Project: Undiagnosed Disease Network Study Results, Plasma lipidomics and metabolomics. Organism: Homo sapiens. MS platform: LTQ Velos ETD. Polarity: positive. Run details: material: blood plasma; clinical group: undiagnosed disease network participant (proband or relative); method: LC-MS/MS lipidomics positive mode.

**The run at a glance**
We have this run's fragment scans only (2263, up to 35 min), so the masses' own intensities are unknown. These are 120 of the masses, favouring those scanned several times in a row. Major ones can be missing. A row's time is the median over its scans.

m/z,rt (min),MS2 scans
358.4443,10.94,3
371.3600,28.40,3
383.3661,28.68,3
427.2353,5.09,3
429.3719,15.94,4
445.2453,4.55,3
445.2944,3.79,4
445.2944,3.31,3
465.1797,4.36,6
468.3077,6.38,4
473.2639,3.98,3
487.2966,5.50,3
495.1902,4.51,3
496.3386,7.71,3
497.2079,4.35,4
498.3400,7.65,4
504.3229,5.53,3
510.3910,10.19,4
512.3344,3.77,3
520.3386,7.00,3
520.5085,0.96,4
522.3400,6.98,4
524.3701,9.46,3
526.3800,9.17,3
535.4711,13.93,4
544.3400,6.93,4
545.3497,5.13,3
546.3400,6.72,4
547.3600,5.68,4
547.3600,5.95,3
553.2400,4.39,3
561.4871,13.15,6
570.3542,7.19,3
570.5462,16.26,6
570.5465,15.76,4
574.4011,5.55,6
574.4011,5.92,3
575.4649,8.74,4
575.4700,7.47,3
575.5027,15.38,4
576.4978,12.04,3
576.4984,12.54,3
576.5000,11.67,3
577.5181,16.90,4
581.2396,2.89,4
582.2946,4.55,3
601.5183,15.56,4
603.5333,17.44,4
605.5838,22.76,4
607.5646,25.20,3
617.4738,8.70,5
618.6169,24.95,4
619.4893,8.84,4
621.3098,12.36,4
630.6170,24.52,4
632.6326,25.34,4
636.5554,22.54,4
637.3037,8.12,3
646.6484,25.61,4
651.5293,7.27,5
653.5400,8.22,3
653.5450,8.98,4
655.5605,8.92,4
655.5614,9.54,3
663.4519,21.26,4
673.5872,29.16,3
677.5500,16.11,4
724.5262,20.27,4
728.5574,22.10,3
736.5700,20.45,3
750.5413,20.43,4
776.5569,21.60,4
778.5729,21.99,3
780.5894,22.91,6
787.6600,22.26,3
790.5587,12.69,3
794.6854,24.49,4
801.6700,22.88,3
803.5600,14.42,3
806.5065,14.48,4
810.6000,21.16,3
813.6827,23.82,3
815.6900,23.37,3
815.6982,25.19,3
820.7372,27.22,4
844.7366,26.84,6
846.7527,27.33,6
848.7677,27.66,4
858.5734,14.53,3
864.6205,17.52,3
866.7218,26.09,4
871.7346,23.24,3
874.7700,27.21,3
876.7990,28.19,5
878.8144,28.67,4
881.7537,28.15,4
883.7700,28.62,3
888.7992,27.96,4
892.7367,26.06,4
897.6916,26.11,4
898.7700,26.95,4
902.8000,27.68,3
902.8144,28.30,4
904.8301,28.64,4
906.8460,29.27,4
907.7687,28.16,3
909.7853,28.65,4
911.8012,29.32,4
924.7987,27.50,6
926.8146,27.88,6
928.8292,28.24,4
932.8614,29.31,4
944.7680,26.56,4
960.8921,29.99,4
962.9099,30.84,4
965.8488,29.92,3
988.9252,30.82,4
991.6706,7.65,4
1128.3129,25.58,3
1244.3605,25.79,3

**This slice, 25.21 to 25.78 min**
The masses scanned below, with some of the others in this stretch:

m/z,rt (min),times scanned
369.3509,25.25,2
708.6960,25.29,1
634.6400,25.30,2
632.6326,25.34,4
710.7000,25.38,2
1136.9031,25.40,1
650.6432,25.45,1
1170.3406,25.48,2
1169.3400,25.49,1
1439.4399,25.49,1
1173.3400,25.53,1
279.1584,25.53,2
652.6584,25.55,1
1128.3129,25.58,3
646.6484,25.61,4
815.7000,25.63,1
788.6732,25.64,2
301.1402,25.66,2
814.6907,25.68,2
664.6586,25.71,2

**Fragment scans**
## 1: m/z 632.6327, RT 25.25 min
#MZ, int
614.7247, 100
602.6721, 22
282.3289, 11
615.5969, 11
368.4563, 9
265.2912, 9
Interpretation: Best ion formula, uncertain: C42H82NO2+. This scan alone may not settle the call. Some main peaks are unassigned, so the spectrum may be mixed.

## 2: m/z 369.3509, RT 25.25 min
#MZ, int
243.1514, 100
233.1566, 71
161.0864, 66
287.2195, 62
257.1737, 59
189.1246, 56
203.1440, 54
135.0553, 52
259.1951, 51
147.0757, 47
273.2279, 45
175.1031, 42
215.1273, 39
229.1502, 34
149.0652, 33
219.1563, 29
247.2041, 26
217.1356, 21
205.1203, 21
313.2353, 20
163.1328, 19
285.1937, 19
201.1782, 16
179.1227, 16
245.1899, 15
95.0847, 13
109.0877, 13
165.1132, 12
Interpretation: The ion is C27H45+. This scan alone may not settle the call. Some main peaks are unassigned, so the spectrum may be mixed.

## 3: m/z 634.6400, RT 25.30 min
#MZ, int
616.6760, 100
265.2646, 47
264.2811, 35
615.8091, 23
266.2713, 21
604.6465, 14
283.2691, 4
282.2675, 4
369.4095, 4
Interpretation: Best ion formula, uncertain: C42H82NO2+. What was isolated is the M+2 isotope of that ion.

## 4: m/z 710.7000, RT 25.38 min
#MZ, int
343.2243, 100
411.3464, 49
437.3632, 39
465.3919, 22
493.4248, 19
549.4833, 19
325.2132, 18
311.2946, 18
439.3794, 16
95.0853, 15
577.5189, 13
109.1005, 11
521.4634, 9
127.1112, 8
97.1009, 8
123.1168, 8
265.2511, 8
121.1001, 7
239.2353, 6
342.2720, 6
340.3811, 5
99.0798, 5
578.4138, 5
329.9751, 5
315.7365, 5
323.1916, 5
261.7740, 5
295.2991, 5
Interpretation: Best ion formula, uncertain: C45H92NO4+.

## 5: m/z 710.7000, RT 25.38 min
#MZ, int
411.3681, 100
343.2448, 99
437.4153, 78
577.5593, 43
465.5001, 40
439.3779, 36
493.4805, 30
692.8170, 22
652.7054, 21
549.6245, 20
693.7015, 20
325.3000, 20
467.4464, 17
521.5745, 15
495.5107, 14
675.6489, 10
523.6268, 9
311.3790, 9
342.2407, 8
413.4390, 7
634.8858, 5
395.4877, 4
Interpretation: Best ion formula, uncertain: C45H92NO4+.

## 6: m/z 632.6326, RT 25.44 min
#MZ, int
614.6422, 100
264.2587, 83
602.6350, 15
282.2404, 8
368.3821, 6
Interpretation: The ion is C42H82NO2+. This scan alone may not settle the call. Some main peaks are unassigned, so the spectrum may be mixed.

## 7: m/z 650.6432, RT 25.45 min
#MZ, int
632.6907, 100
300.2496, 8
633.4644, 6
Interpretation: Best ion formula, uncertain: C42H84NO3+. Some main peaks are unassigned, so the spectrum may be mixed.

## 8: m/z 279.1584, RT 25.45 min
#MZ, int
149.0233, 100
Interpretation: Tentatively Dibutyl phthalate, CCCCOC(=O)c1ccccc1C(=O)OCCCC or a related isomer (C16H22O4, [M+H]+). Class: Benzene and substituted derivatives.
Assigned peaks:
149.0233: C8H5O3+ (C8H18O lost)

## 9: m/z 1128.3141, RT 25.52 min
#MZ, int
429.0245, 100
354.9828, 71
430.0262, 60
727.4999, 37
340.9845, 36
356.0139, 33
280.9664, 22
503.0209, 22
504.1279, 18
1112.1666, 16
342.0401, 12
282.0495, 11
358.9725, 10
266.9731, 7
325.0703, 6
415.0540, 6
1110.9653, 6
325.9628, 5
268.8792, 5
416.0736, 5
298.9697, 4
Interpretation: Likely siloxane background ion. This scan alone may not settle the call.

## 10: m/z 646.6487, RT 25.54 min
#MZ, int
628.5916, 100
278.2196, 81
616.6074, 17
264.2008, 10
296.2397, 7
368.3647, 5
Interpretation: The ion is C43H84NO2+. This scan alone may not settle the call. Some main peaks are unassigned, so the spectrum may be mixed.

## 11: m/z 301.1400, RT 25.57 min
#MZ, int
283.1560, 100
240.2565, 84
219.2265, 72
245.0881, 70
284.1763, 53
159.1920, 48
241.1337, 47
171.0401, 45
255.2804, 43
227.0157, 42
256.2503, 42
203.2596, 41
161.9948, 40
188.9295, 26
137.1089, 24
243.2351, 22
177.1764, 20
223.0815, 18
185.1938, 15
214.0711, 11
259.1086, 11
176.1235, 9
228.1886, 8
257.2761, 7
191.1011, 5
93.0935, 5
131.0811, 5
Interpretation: Best ion formula, uncertain: C16H22NaO4+. This scan alone may not settle the call. Some main peaks are unassigned, so the spectrum may be mixed.

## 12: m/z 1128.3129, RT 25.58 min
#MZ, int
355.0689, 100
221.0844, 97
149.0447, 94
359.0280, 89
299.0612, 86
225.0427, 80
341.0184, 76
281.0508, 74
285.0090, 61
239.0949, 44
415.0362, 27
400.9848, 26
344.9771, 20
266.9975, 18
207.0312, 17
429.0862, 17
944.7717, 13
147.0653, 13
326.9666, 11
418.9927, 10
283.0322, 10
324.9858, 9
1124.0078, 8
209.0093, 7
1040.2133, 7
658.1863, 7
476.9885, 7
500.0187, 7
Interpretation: Small ions: 149.0447 C5H9O5+, 147.0653 C6H11O4+.

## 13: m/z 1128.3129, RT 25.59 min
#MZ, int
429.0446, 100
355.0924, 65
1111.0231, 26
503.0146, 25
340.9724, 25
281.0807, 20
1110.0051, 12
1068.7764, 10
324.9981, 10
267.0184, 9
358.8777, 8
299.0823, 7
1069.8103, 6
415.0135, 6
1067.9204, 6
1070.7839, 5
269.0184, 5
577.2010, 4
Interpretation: Likely siloxane background ion. This scan alone may not settle the call.

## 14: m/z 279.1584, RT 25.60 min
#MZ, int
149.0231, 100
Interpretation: C16H23O4+; most likely C16H22O4 as [M+H]+. No structure assigned. Class: Benzene and substituted derivatives.
Assigned peaks:
149.0231: C8H5O3+ (C8H18O lost)
Candidates for C16H22O4 [M+H]+, with the chance of each:
Dibutyl phthalate, CCCCOC(=O)c1ccccc1C(=O)OCCCC (0.29)
Diisobutyl phthalate, CC(C)COC(=O)c1ccccc1C(=O)OCC(C)C (0.08)
Octyl hydrogen phthalate, CCCCCCCCOC(=O)c1ccccc1C(=O)O (0.06)
none of these (0.57)

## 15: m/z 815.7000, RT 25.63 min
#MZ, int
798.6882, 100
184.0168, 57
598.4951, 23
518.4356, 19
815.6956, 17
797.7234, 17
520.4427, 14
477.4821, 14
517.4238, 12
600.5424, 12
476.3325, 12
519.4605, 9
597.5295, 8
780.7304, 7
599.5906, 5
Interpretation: Best ion formula, uncertain: C47H96N2O6P+. This scan alone may not settle the call.

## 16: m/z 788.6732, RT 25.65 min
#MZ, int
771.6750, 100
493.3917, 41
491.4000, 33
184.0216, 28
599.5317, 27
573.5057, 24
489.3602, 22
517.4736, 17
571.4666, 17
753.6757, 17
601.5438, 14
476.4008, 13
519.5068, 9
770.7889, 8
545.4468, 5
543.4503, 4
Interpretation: Best ion formula, uncertain: C49H90NO6+.

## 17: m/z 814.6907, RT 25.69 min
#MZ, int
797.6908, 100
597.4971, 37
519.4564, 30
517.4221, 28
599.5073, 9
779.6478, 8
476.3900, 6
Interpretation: The ion is C51H92NO6+. Class: Glycerolipids.
Assigned peaks:
797.6908: C51H91NO5+•

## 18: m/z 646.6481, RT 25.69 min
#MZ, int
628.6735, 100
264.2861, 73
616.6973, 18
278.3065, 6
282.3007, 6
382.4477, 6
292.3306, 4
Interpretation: Best ion formula, uncertain: C43H84NO2+. This scan alone may not settle the call. Some main peaks are unassigned, so the spectrum may be mixed.

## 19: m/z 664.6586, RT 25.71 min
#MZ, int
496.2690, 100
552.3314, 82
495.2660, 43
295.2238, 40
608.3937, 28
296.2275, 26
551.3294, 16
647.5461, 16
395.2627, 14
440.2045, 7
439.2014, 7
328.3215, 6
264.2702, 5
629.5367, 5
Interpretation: Best ion formula, uncertain: C43H86NO3+. Some main peaks are unassigned, so the spectrum may be mixed.

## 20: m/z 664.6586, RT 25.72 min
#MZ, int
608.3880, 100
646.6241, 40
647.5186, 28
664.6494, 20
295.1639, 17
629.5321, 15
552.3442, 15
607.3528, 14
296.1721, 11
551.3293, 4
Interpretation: Best ion formula, uncertain: C43H86NO3+. This scan alone may not settle the call. Some main peaks are unassigned, so the spectrum may be mixed.

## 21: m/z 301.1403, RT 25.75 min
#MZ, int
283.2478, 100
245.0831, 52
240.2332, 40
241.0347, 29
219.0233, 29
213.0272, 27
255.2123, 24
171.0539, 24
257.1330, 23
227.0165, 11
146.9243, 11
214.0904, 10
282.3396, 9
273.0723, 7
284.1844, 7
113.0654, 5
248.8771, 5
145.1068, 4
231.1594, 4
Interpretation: Best ion formula, uncertain: C16H22NaO4+. This scan alone may not settle the call. Some main peaks are unassigned, so the spectrum may be mixed.

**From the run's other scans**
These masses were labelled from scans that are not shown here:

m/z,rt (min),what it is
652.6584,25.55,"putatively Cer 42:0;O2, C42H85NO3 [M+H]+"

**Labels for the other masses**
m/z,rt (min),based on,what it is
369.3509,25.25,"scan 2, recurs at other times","probably C27H45+ (the spectrum may be mixed) (perhaps background, or a peak's tail)"
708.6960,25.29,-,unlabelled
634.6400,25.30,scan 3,perhaps an isotope peak of C42H82NO2+
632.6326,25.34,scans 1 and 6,tentatively C42H82NO2+ (the spectrum may be mixed)
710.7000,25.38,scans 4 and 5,tentatively C45H92NO4+
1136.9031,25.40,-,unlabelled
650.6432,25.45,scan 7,tentatively C42H84NO3+ (the spectrum may be mixed)
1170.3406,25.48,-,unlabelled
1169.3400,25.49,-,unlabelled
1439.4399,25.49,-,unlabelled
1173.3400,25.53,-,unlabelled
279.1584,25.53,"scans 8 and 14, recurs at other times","tentatively Dibutyl phthalate or an isomer, C16H22O4 [M+H]+, usually a lab contaminant (perhaps background, or a peak's tail)"
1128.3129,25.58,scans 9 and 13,probably a siloxane background ion
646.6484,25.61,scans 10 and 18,probably C43H84NO2+ (the spectrum may be mixed)
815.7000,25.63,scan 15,tentatively C47H96N2O6P+
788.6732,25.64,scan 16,tentatively C49H90NO6+
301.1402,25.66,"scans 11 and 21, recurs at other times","tentatively C16H22NaO4+ (the spectrum may be mixed) (perhaps background, or a peak's tail)"
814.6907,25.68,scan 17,C51H92NO6+
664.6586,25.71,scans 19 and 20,tentatively C43H86NO3+ (the spectrum may be mixed)